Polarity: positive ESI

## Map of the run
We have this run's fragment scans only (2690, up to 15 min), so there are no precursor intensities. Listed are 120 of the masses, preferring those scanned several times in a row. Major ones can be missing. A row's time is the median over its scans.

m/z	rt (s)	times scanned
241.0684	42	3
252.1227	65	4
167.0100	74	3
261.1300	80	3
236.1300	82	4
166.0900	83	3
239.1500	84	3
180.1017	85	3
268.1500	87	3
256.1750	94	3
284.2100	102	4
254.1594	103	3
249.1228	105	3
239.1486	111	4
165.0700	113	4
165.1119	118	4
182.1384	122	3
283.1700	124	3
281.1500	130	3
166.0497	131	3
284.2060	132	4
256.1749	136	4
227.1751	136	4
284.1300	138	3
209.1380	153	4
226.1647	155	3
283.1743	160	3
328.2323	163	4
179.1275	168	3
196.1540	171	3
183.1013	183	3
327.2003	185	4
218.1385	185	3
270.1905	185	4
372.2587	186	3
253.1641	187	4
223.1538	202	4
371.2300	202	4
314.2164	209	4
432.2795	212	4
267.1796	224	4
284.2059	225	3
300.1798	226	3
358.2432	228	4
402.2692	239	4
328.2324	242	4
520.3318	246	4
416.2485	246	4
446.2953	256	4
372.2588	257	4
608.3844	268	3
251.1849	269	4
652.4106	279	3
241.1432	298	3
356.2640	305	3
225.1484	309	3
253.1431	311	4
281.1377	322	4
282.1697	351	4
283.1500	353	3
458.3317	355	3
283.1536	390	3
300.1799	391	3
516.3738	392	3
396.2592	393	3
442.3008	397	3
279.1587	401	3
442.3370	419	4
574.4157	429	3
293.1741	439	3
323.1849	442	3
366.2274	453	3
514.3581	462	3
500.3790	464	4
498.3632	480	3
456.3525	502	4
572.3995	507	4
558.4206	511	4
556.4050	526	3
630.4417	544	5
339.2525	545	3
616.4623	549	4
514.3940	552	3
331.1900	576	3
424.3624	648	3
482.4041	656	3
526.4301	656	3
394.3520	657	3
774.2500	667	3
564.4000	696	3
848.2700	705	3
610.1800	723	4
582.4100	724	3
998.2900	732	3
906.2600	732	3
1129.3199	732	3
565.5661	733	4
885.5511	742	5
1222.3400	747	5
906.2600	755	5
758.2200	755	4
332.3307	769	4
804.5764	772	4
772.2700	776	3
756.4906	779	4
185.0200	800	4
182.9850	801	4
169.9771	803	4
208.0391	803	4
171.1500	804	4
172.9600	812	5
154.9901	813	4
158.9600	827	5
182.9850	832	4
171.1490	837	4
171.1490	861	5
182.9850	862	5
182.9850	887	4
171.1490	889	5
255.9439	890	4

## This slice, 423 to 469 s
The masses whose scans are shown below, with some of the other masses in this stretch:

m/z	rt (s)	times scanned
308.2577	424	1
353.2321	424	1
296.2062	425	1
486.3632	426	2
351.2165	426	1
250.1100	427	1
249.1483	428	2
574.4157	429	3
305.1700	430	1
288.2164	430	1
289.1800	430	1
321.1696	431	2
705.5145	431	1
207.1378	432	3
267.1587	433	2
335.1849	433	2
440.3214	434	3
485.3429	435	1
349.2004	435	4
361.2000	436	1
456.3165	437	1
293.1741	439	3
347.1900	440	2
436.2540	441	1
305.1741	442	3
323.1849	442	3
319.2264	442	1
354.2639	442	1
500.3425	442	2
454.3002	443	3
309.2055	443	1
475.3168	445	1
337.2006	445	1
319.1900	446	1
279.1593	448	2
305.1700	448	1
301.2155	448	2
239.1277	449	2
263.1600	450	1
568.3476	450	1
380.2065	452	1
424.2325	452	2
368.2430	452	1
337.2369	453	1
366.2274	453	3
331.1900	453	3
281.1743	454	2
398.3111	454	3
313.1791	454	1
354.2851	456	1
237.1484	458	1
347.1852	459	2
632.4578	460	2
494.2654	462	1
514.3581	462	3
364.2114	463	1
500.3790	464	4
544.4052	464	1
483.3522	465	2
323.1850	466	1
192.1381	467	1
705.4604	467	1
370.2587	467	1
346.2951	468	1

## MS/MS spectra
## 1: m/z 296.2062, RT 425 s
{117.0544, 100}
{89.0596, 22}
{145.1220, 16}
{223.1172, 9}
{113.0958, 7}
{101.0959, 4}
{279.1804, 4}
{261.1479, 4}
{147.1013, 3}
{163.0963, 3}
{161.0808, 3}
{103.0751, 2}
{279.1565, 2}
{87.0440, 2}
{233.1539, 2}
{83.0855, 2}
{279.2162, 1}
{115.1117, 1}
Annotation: Tentatively methyl 2-[2-[2-(2-butoxyethoxy)ethoxy]ethoxy]acetate, CCCCOCCOCCOCCOCC(=O)OC (C13H26O6, [M+NH4]+). Confidence 0.65.
Annotated peaks:
  89.0596 C4H9O2+
  101.0959 C6H13O+
  113.0958 C7H13O+
  117.0544 C5H9O3+
  145.1220 C8H17O2+
  223.1172 C9H19O6+ loss of C4H11N
  279.1804 C13H27O6+ loss of NH3
Structure candidates for C13H26O6 [M+NH4]+, most likely first:
  methyl 2-[2-[2-(2-butoxyethoxy)ethoxy]ethoxy]acetate, CCCCOCCOCCOCCOCC(=O)OC 0.65
  none of these 0.35

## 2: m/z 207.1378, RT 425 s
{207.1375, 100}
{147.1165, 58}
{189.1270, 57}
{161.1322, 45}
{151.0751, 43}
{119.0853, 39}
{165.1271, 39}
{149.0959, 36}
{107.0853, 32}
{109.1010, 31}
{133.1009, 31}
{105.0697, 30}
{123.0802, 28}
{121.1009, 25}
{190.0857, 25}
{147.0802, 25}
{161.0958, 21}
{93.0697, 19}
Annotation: The ion is C13H19O2+. Confidence 1.00.
Annotated peaks:
  93.0697 C7H9+
  105.0697 C8H9+
  107.0853 C8H11+
  109.1010 C8H13+ loss of C5H6O2
  119.0853 C9H11+ loss of C4H8O2
  123.0802 C8H11O+ loss of C5H8O
  147.0802 C10H11O+ loss of C3H8O
  147.1165 C11H15+ loss of C2H4O2
  149.0959 C10H13O+ loss of C3H6O
  151.0751 C9H11O2+ loss of C4H8
  161.0958 C11H13O+ loss of C2H6O
  161.1322 C12H17+ loss of CH2O2
  165.1271 C11H17O+ loss of C2H2O
  189.1270 C13H17O+ loss of H2O
  207.1375 precursor

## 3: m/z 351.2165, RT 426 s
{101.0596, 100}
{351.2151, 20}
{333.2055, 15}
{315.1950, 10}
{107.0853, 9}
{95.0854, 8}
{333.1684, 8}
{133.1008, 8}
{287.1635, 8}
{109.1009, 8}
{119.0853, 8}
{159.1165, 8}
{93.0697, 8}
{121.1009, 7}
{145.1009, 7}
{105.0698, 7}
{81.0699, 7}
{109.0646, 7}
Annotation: The ion is C20H31O5+. Confidence 0.99.
Annotated peaks:
  81.0699 C6H9+
  93.0697 C7H9+
  95.0854 C7H11+
  101.0596 C5H9O2+
  105.0698 C8H9+
  107.0853 C8H11+
  109.0646 C7H9O+
  109.1009 C8H13+
  119.0853 C9H11+
  287.1635 C18H23O3+
  315.1950 C20H27O3+ loss of 2 H2O
  333.2055 C20H29O4+ loss of H2O
  351.2151 precursor

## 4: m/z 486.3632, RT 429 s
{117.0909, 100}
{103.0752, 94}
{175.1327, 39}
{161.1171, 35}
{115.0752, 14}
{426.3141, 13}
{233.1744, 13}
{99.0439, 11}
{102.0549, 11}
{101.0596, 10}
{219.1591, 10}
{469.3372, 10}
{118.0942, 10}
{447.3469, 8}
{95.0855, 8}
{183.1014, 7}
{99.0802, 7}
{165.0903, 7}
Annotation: C23H52NO9+; most likely C23H48O9 as [M+NH4]+. No structure assigned. Confidence 0.98.
Annotated peaks:
  95.0855 C7H11+
  99.0439 C5H7O2+
  99.0802 C6H11O+
  101.0596 C5H9O2+
  103.0752 C5H11O2+
  115.0752 C6H11O2+
  117.0909 C6H13O2+
  161.1171 C8H17O3+
  165.0903 C10H13O2+
  175.1327 C9H19O3+
  183.1014 C10H15O3+
  219.1591 C11H23O4+
  233.1744 C12H25O4+
  469.3372 C23H49O9+ loss of NH3
Structure candidates for C23H48O9 [M+NH4]+, most likely first:
  CC(O)COC(C)COC(C)COC(C)COC(C)COC(C)COC(C)COCCO (in silico) 0.06
  CC(CO)OCC(C)OCC(C)OCC(C)OCC(C)OCC(C)OCC(C)OCCO (in silico) 0.05
  none of these 0.89

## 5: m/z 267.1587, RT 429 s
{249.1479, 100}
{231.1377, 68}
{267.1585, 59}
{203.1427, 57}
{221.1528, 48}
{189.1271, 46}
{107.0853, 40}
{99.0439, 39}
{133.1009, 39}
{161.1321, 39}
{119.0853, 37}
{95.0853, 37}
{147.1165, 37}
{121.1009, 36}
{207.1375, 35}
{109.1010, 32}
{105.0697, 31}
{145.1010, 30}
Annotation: The ion is C15H23O4+. Confidence 1.00.
Annotated peaks:
  95.0853 C7H11+
  99.0439 C5H7O2+
  105.0697 C8H9+
  107.0853 C8H11+
  109.1010 C8H13+
  119.0853 C9H11+
  147.1165 C11H15+
  161.1321 C12H17+
  189.1271 C13H17O+ loss of C2H6O3
  203.1427 C14H19O+ loss of CH2O2 + H2O
  207.1375 C13H19O2+ loss of C2H4O2
  221.1528 C14H21O2+ loss of CH2O2
  231.1377 C15H19O2+ loss of 2 H2O
  249.1479 C15H21O3+ loss of H2O
  267.1585 precursor

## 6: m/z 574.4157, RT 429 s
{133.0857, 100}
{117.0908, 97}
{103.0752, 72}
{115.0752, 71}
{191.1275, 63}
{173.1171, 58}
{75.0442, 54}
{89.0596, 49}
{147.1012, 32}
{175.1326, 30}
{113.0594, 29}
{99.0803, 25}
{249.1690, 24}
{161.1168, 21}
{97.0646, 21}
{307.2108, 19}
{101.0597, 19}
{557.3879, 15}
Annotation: C27H60NO11+; most likely C27H56O11 as [M+NH4]+. No structure assigned. Confidence 0.95.
Annotated peaks:
  75.0442 C3H7O2+
  89.0596 C4H9O2+
  97.0646 C6H9O+
  99.0803 C6H11O+
  101.0597 C5H9O2+
  103.0752 C5H11O2+
  113.0594 C6H9O2+
  115.0752 C6H11O2+
  117.0908 C6H13O2+
  147.1012 C7H15O3+
  161.1168 C8H17O3+
  173.1171 C9H17O3+
  175.1326 C9H19O3+
  191.1275 C9H19O4+
  249.1690 C12H25O5+
  307.2108 C15H31O6+
  557.3879 C27H57O11+ loss of NH3

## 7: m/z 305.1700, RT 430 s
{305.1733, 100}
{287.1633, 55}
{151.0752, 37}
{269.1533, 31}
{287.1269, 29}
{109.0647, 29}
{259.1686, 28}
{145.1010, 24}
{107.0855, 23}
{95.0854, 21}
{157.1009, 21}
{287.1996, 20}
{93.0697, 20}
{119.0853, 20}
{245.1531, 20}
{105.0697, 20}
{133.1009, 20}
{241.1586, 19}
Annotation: Small ions: 109.0647 C7H9O+, 107.0855 C8H11+, 105.0697 C8H9+, 95.0854 C7H11+, 93.0697 C7H9+. No formula scored well. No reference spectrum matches.

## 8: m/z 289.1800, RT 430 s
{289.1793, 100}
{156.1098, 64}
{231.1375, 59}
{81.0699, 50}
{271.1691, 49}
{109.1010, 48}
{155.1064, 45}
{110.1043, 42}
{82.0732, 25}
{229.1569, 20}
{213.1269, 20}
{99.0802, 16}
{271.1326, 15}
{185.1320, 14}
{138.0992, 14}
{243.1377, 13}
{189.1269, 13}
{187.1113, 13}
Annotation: The ion is C18H25O3+. This scan alone may not settle the call. Confidence 0.92.
Annotated peaks:
  81.0699 C6H9+
  99.0802 C6H11O+
  109.1010 C8H13+
  155.1064 C9H15O2+
  185.1320 C14H17+
  187.1113 C13H15O+
  189.1269 C13H17O+
  213.1269 C15H17O+ loss of C3H8O2
  231.1375 C15H19O2+ loss of C3H6O
  243.1377 C16H19O2+ loss of C2H6O
  271.1691 C18H23O2+ loss of H2O
  289.1793 precursor

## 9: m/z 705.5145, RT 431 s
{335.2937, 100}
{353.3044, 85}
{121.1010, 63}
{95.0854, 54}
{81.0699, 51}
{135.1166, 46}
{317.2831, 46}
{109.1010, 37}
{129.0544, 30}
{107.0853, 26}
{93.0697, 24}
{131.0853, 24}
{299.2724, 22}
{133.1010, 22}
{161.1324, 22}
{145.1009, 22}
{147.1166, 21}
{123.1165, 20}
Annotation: Formula candidates: C38H73O11+, score 0.80. If right, neutral C38H72O11, [M+H]+. Assuming C38H73O11+: fragment formulas: 353.3044 C22H41O3+, 335.2937 C22H39O2+, 317.2831 C22H37O+, 299.2724 C22H35+, 161.1324 C12H17+, 147.1166 C11H15+, 135.1166 C10H15+, 131.0853 C10H11+, 129.0544 C6H9O3+, 123.1165 C9H15+, 109.1010 C8H13+, 107.0853 C8H11+, 95.0854 C7H11+, 93.0697 C7H9+, 81.0699 C6H9+. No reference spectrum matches.

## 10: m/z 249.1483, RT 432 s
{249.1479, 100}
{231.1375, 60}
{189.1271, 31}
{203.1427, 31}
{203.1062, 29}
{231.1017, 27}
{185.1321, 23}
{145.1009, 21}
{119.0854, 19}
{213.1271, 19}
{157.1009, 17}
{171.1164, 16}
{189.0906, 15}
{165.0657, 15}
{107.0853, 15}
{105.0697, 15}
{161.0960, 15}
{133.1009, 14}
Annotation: The ion is C15H21O3+. Confidence 1.00. Likely class: Prenol lipids.
Annotated peaks:
  105.0697 C8H9+
  107.0853 C8H11+
  119.0854 C9H11+
  157.1009 C12H13+ loss of C3H8O3
  161.0960 C11H13O+ loss of C4H8O2
  171.1164 C13H15+ loss of C2H6O3
  185.1321 C14H17+ loss of CH2O2 + H2O
  189.0906 C12H13O2+ loss of C3H8O
  189.1271 C13H17O+ loss of C2H4O2
  203.1062 C13H15O2+ loss of C2H6O
  203.1427 C14H19O+ loss of CH2O2
  213.1271 C15H17O+ loss of 2 H2O
  231.1375 C15H19O2+ loss of H2O
  249.1479 precursor

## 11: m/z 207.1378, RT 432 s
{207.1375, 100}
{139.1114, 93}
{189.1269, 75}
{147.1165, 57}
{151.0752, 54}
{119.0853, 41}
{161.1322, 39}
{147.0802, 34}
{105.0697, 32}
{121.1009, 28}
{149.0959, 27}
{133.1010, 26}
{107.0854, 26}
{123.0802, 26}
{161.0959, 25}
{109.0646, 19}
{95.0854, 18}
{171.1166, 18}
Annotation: The ion is C13H19O2+. Confidence 1.00.
Annotated peaks:
  95.0854 C7H11+
  105.0697 C8H9+
  107.0854 C8H11+
  109.0646 C7H9O+ loss of C6H10O
  119.0853 C9H11+ loss of C4H8O2
  123.0802 C8H11O+ loss of C5H8O
  139.1114 C9H15O+ loss of C4H4O
  147.0802 C10H11O+ loss of C3H8O
  147.1165 C11H15+ loss of C2H4O2
  149.0959 C10H13O+ loss of C3H6O
  151.0752 C9H11O2+ loss of C4H8
  161.0959 C11H13O+ loss of C2H6O
  161.1322 C12H17+ loss of CH2O2
  171.1166 C13H15+ loss of 2 H2O
  189.1269 C13H17O+ loss of H2O
  207.1375 precursor

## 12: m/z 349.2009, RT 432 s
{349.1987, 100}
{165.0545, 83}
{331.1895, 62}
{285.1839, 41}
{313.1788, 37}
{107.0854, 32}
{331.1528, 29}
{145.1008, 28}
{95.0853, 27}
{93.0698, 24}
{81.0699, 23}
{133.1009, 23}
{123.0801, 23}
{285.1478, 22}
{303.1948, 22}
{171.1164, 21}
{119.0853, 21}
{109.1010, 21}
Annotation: C20H29O5+; most likely C20H28O5 as [M+H]+. No structure assigned. Confidence 0.72.
Annotated peaks:
  81.0699 C6H9+
  93.0698 C7H9+
  95.0853 C7H11+
  107.0854 C8H11+
  109.1010 C8H13+
  119.0853 C9H11+
  123.0801 C8H11O+
  165.0545 C9H9O3+
  171.1164 C13H15+
  285.1478 C18H21O3+
  285.1839 C19H25O2+ loss of CH2O2 + H2O
  303.1948 C19H27O3+ loss of CH2O2
  313.1788 C20H25O3+ loss of 2 H2O
  331.1895 C20H27O4+ loss of H2O
  349.1987 precursor

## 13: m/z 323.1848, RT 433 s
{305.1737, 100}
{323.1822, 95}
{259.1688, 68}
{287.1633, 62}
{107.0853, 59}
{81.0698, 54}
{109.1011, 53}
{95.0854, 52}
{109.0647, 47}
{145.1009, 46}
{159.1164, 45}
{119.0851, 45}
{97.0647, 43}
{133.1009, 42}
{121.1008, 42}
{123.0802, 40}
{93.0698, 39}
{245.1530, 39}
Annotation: Level 3: related to the [M+H]+ ion of Verrucarol, CC1=CC2OC3CC(O)C(C)(C2(CO)CC1)C31CO1, with +C3H4O (+56.0262 Da). So [M+H]+ of C18H26O5. The formula is firmer than the structure.
Annotated peaks:
  81.0698 C6H9+
  93.0698 C7H9+
  95.0854 C7H11+
  97.0647 C6H9O+
  107.0853 C8H11+
  109.0647 C7H9O+
  109.1011 C8H13+
  119.0851 C9H11+
  123.0802 C8H11O+
  245.1530 C16H21O2+ loss of C2H6O3
  259.1688 C17H23O2+ loss of CH2O2 + H2O
  287.1633 C18H23O3+ loss of 2 H2O
  305.1737 C18H25O4+ loss of H2O
  323.1822 precursor

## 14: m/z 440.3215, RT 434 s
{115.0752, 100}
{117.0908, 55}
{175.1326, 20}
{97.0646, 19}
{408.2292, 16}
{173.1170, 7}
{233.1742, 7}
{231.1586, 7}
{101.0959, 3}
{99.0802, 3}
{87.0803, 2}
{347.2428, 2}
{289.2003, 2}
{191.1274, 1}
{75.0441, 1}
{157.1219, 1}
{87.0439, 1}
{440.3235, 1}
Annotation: C21H46NO8+; most likely C21H42O8 as [M+NH4]+. No structure assigned. Confidence 0.98. Likely class: Organooxygen compounds.
Annotated peaks:
  97.0646 C6H9O+
  115.0752 C6H11O2+
  117.0908 C6H13O2+
  173.1170 C9H17O3+
  175.1326 C9H19O3+
  231.1586 C12H23O4+
  233.1742 C12H25O4+
  440.3235 precursor
Structure candidates for C21H42O8 [M+NH4]+, most likely first:
  CC(O)COC(C)COC(C)COC(C)COC(C)COC(C)COCC1CO1 (in silico) 0.13
  none of these 0.87

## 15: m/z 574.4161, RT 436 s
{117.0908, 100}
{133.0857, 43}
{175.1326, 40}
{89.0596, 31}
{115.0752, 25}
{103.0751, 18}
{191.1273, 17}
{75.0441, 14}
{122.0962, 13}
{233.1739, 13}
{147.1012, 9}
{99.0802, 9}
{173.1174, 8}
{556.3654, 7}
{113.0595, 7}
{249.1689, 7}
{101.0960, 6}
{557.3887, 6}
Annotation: C27H60NO11+; most likely C27H56O11 as [M+NH4]+. No structure assigned. Confidence 0.96.
Annotated peaks:
  75.0441 C3H7O2+
  89.0596 C4H9O2+
  99.0802 C6H11O+
  101.0960 C6H13O+
  103.0751 C5H11O2+
  113.0595 C6H9O2+
  115.0752 C6H11O2+
  117.0908 C6H13O2+
  147.1012 C7H15O3+
  173.1174 C9H17O3+
  175.1326 C9H19O3+
  191.1273 C9H19O4+
  233.1739 C12H25O4+
  249.1689 C12H25O5+
  557.3887 C27H57O11+ loss of NH3
Structure candidates for C27H56O11 [M+NH4]+, most likely first:
  CC(CO)OCC(C)OCC(C)OCC(C)OCC(C)OCC(C)OCC(C)OCCOCCOCCO (in silico) 0.10
  none of these 0.90

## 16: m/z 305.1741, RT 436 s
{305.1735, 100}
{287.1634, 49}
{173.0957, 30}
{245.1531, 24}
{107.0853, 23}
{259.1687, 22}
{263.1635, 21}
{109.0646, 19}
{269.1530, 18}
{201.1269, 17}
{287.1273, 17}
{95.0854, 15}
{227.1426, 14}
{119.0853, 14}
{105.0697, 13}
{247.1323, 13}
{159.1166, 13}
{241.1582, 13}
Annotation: Elutes with scan 13, and together they fit one molecule, C18H26O5, as [M+H]+ there and [M+H-H2O]+ here. The ion is then C18H25O4+.
Annotated peaks:
  95.0854 C7H11+
  105.0697 C8H9+
  107.0853 C8H11+
  109.0646 C7H9O+
  119.0853 C9H11+
  173.0957 C12H13O+
  201.1269 C14H17O+
  227.1426 C16H19O+ loss of C2H6O3
  241.1582 C17H21O+ loss of CH2O2 + H2O
  245.1531 C16H21O2+ loss of C2H4O2
  247.1323 C15H19O3+ loss of C3H6O
  259.1687 C17H23O2+ loss of CH2O2
  263.1635 C16H23O3+ loss of C2H2O
  269.1530 C18H21O2+ loss of 2 H2O
  287.1634 C18H23O3+ loss of H2O
  305.1735 precursor

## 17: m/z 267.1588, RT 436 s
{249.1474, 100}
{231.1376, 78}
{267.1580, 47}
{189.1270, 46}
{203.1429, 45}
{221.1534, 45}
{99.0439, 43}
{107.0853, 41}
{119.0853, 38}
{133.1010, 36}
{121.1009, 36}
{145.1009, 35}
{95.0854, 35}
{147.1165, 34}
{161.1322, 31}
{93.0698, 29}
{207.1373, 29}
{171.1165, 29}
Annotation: The ion is C15H23O4+. Confidence 1.00. Likely class: Prenol lipids.
Annotated peaks:
  93.0698 C7H9+
  95.0854 C7H11+
  99.0439 C5H7O2+
  107.0853 C8H11+
  119.0853 C9H11+
  147.1165 C11H15+
  161.1322 C12H17+
  171.1165 C13H15+
  189.1270 C13H17O+ loss of C2H6O3
  203.1429 C14H19O+ loss of CH2O2 + H2O
  207.1373 C13H19O2+ loss of C2H4O2
  221.1534 C14H21O2+ loss of CH2O2
  231.1376 C15H19O2+ loss of 2 H2O
  249.1474 C15H21O3+ loss of H2O
  267.1580 precursor

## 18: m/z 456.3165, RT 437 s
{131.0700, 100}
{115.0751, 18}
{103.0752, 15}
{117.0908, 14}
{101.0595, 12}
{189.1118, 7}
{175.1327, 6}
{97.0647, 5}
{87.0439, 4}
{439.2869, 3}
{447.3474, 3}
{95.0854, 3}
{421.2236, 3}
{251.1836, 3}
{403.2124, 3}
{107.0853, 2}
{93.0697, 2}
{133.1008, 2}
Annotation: C21H46NO9+; most likely C21H42O9 as [M+NH4]+. No structure assigned. Confidence 0.94.
Annotated peaks:
  87.0439 C4H7O2+
  97.0647 C6H9O+
  101.0595 C5H9O2+
  103.0752 C5H11O2+
  115.0751 C6H11O2+
  117.0908 C6H13O2+
  131.0700 C6H11O3+
  175.1327 C9H19O3+
  189.1118 C9H17O4+
Structure candidates for C21H42O9 [M+NH4]+, most likely first:
  CC(O)COC(C)COC(C)COC(C)COC(C)COC(C)COC(C)C(=O)O (in silico) 0.19
  CC(O)COC(C)COC(C)COC(C)COC(C)COC(C)COCCC(=O)O 0.08
  none of these 0.73

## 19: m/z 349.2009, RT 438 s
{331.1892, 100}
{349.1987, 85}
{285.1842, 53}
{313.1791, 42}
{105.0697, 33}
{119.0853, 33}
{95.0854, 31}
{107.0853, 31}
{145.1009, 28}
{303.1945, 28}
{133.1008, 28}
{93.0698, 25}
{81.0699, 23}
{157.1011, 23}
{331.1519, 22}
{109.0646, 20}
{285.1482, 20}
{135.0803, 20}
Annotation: The ion is C20H29O5+. Confidence 1.00.
Annotated peaks:
  81.0699 C6H9+
  93.0698 C7H9+
  95.0854 C7H11+
  105.0697 C8H9+
  107.0853 C8H11+
  109.0646 C7H9O+
  119.0853 C9H11+
  135.0803 C9H11O+
  157.1011 C12H13+
  285.1482 C18H21O3+
  285.1842 C19H25O2+ loss of CH2O2 + H2O
  303.1945 C19H27O3+ loss of CH2O2
  313.1791 C20H25O3+ loss of 2 H2O
  331.1892 C20H27O4+ loss of H2O
  349.1987 precursor

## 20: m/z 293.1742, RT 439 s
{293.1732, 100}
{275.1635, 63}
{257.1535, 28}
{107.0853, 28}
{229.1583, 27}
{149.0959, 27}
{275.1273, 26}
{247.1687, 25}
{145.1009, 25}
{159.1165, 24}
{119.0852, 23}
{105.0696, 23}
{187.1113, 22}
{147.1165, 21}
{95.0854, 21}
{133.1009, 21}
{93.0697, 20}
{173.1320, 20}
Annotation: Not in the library, but it fragments like parthenolide (C=C1C(=O)OC2C1CCC(C)=CCCC1(C)OC21) offset by +44.0262 = +C2H4O. Likely C17H24O4, observed as [M+H]+. The formula is firmer than the structure.
Annotated peaks:
  93.0697 C7H9+
  95.0854 C7H11+
  105.0696 C8H9+
  107.0853 C8H11+
  119.0852 C9H11+
  147.1165 C11H15+
  149.0959 C10H13O+
  187.1113 C13H15O+
  229.1583 C16H21O+ loss of CH2O2 + H2O
  247.1687 C16H23O2+ loss of CH2O2
  257.1535 C17H21O2+ loss of 2 H2O
  275.1635 C17H23O3+ loss of H2O
  293.1732 precursor

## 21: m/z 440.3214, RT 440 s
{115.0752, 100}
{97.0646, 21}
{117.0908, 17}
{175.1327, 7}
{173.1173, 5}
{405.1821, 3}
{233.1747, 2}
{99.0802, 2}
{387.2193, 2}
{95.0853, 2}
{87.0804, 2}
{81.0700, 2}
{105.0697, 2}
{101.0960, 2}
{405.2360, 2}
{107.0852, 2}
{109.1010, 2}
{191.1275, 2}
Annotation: C21H46NO8+; most likely C21H42O8 as [M+NH4]+. No structure assigned. Confidence 0.96.
Annotated peaks:
  97.0646 C6H9O+
  115.0752 C6H11O2+
  117.0908 C6H13O2+
  173.1173 C9H17O3+
  175.1327 C9H19O3+
Structure candidates for C21H42O8 [M+NH4]+, most likely first:
  CC(O)COC(C)COC(C)COC(C)COC(C)COC(C)COCC1CO1 (in silico) 0.13
  none of these 0.87

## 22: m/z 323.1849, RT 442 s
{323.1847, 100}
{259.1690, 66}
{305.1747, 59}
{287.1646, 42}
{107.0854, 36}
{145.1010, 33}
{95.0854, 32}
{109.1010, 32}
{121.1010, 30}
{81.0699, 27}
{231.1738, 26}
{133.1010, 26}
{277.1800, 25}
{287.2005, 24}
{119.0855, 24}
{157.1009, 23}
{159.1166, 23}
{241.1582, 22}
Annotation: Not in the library, but it fragments like Verrucarol (CC1=CC2OC3CC(O)C(C)(C2(CO)CC1)C31CO1) offset by +56.0262 = +C3H4O. Formula C18H26O5, [M+H]+. The link is tentative.
Annotated peaks:
  81.0699 C6H9+
  95.0854 C7H11+
  107.0854 C8H11+
  109.1010 C8H13+
  119.0855 C9H11+
  157.1009 C12H13+
  231.1738 C16H23O+ loss of C2H4O4
  241.1582 C17H21O+
  259.1690 C17H23O2+ loss of CH2O2 + H2O
  287.1646 C18H23O3+ loss of 2 H2O
  305.1747 C18H25O4+ loss of H2O
  323.1847 precursor

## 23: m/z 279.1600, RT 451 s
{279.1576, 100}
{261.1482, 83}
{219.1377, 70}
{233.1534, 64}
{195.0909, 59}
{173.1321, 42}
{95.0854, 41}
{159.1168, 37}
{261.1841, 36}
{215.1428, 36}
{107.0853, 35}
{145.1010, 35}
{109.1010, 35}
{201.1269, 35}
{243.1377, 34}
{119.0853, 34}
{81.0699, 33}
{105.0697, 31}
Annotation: C16H23O4+; most likely C16H22O4 as [M+H]+. No structure assigned. Confidence 0.87.
Annotated peaks:
  81.0699 C6H9+
  95.0854 C7H11+
  105.0697 C8H9+
  107.0853 C8H11+
  109.1010 C8H13+
  119.0853 C9H11+
  173.1321 C13H17+
  201.1269 C14H17O+ loss of C2H6O3
  215.1428 C15H19O+ loss of CH2O2 + H2O
  219.1377 C14H19O2+ loss of C2H4O2
  233.1534 C15H21O2+ loss of CH2O2
  243.1377 C16H19O2+ loss of 2 H2O
  261.1482 C16H21O3+ loss of H2O
  279.1576 precursor

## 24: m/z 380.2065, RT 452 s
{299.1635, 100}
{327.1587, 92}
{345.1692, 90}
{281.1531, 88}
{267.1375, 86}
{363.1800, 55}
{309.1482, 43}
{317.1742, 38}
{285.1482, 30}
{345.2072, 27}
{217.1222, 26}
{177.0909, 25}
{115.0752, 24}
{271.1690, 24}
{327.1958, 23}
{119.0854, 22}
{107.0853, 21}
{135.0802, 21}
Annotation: C20H30NO6+; most likely C20H26O6 as [M+NH4]+. No structure assigned. Confidence 0.99.
Annotated peaks:
  107.0853 C8H11+
  115.0752 C6H11O2+
  119.0854 C9H11+
  135.0802 C9H11O+
  177.0909 C11H13O2+
  217.1222 C14H17O2+
  267.1375 C18H19O2+
  271.1690 C18H23O2+
  281.1531 C19H21O2+
  285.1482 C18H21O3+
  299.1635 C19H23O3+
  309.1482 C20H21O3+
  317.1742 C19H25O4+ loss of CH5NO2
  327.1587 C20H23O4+ loss of 2 H2O + NH3
  345.1692 C20H25O5+ loss of H2O + NH3
  363.1800 C20H27O6+ loss of NH3

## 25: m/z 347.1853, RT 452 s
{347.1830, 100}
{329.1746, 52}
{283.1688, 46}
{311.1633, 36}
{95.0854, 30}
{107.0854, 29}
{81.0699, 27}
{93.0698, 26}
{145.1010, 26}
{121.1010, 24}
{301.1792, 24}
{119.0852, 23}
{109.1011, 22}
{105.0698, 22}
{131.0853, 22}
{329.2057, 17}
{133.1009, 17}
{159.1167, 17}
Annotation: The ion is C20H27O5+. Confidence 0.99.
Annotated peaks:
  81.0699 C6H9+
  93.0698 C7H9+
  95.0854 C7H11+
  105.0698 C8H9+
  107.0854 C8H11+
  109.1011 C8H13+
  119.0852 C9H11+
  131.0853 C10H11+
  283.1688 C19H23O2+ loss of CH2O2 + H2O
  301.1792 C19H25O3+ loss of CH2O2
  311.1633 C20H23O3+ loss of 2 H2O
  329.1746 C20H25O4+ loss of H2O
  347.1830 precursor

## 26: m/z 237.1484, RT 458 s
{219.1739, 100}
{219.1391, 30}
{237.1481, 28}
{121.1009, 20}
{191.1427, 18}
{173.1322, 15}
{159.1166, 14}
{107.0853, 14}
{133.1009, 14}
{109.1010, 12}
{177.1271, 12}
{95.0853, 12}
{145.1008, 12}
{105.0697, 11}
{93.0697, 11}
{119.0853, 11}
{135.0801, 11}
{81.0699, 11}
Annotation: The ion is C14H21O3+. Confidence 1.00.
Annotated peaks:
  81.0699 C6H9+
  93.0697 C7H9+
  95.0853 C7H11+
  105.0697 C8H9+
  107.0853 C8H11+
  109.1010 C8H13+
  119.0853 C9H11+
  135.0801 C9H11O+
  173.1322 C13H17+ loss of CH2O2 + H2O
  177.1271 C12H17O+ loss of C2H4O2
  191.1427 C13H19O+ loss of CH2O2
  237.1481 precursor

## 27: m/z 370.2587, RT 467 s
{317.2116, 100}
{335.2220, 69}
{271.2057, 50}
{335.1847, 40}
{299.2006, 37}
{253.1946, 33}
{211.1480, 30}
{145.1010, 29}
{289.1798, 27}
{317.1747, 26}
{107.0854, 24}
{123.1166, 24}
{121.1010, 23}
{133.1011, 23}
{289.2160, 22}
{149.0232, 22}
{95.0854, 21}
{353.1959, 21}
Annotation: C20H36NO5+; most likely C20H32O5 as [M+NH4]+. No structure assigned. Confidence 0.95.
Annotated peaks:
  95.0854 C7H11+
  107.0854 C8H11+
  123.1166 C9H15+
  149.0232 C8H5O3+
  253.1946 C19H25+
  271.2057 C19H27O+
  289.1798 C18H25O3+
  289.2160 C19H29O2+
  299.2006 C20H27O2+
  335.2220 C20H31O4+ loss of H2O + NH3

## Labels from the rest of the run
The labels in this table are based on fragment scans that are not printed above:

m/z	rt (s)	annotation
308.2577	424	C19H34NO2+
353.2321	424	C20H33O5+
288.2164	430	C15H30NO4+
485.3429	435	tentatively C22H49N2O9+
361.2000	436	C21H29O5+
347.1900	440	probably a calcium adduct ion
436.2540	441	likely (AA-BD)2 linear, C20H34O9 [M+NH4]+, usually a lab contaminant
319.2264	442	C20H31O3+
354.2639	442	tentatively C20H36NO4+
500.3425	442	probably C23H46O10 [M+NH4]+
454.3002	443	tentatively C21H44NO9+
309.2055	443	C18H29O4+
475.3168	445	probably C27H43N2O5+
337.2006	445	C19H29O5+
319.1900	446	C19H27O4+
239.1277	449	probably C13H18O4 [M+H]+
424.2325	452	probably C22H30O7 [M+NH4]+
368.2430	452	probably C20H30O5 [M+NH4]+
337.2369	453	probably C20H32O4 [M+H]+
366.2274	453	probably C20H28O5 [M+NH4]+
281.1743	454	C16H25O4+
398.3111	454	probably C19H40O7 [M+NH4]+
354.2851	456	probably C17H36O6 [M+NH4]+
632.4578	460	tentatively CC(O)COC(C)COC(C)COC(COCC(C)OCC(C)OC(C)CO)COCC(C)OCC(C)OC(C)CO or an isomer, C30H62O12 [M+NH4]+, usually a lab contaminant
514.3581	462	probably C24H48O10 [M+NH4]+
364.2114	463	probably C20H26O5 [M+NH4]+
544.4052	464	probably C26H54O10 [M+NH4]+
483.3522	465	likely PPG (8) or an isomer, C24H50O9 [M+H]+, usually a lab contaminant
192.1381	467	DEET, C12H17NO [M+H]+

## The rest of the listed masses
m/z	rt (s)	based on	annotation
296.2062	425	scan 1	tentatively methyl 2-[2-[2-(2-butoxyethoxy)ethoxy]ethoxy]acetate, C13H26O6 [M+NH4]+, usually a lab contaminant
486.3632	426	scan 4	probably C23H48O9 [M+NH4]+
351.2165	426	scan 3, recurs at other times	C20H31O5+ (perhaps background, or a peak's tail)
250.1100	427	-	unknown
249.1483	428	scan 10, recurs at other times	C15H21O3+ (perhaps background, or a peak's tail)
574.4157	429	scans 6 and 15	probably C27H56O11 [M+NH4]+
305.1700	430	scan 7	unknown
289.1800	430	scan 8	probably C18H25O3+
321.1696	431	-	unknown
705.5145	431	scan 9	unknown
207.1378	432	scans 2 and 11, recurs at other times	C13H19O2+ (perhaps background, or a peak's tail)
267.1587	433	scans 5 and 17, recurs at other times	C15H23O4+ (perhaps background, or a peak's tail)
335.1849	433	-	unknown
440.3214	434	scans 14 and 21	probably C21H42O8 [M+NH4]+
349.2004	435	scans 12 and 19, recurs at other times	probably C20H28O5 [M+H]+ (perhaps background, or a peak's tail)
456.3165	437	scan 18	probably C21H42O9 [M+NH4]+
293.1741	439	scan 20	probably C17H24O4 [M+H]+
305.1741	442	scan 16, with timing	probably [M+H-H2O]+ of the molecule that gives 323.1849 (C18H26O5)
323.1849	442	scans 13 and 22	probably C18H26O5 [M+H]+
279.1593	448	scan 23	probably C16H22O4 [M+H]+
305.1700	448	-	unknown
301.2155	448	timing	probably [M+H-2H2O]+ of the molecule that gives 337.2369 (C20H32O4)
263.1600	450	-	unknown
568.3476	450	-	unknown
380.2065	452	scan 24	probably C20H26O6 [M+NH4]+
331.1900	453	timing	probably [M+H-H2O]+ of the molecule that gives 366.2274 (C20H28O5)
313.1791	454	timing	probably [M+H-2H2O]+ of the molecule that gives 366.2274 (C20H28O5)
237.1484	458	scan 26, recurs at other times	C14H21O3+ (perhaps background, or a peak's tail)
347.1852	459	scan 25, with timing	probably [M+H]+ of the molecule that gives 364.2114 (C20H26O5)
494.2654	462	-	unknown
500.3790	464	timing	probably [M+NH4]+ of the molecule that gives 483.3522 (likely PPG (8) or an isomer), usually a lab contaminant
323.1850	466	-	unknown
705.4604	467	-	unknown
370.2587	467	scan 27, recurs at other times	probably C20H32O5 [M+NH4]+ (perhaps background, or a peak's tail)
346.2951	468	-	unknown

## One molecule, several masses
- At 442 s, 2 masses probably come from one molecule, C18H26O5: 323.1849 [M+H]+ and 305.1741 [M+H-H2O]+.
- At 453 s, 2 masses probably come from one molecule, C20H32O4: 337.2369 [M+H]+ and 301.2155 [M+H-2H2O]+.
- At 453 s, 3 masses probably come from one molecule, C20H28O5: 366.2274 [M+NH4]+, 331.1900 [M+H-H2O]+ and 313.1791 [M+H-2H2O]+.
- At 463 s, 2 masses probably come from one molecule, C20H26O5: 364.2114 [M+NH4]+ and 347.1852 [M+H]+.
- At 465 s, 2 masses probably come from one molecule, likely PPG (8) or an isomer (C24H50O9), usually a lab contaminant: 483.3522 [M+H]+ and 500.3790 [M+NH4]+.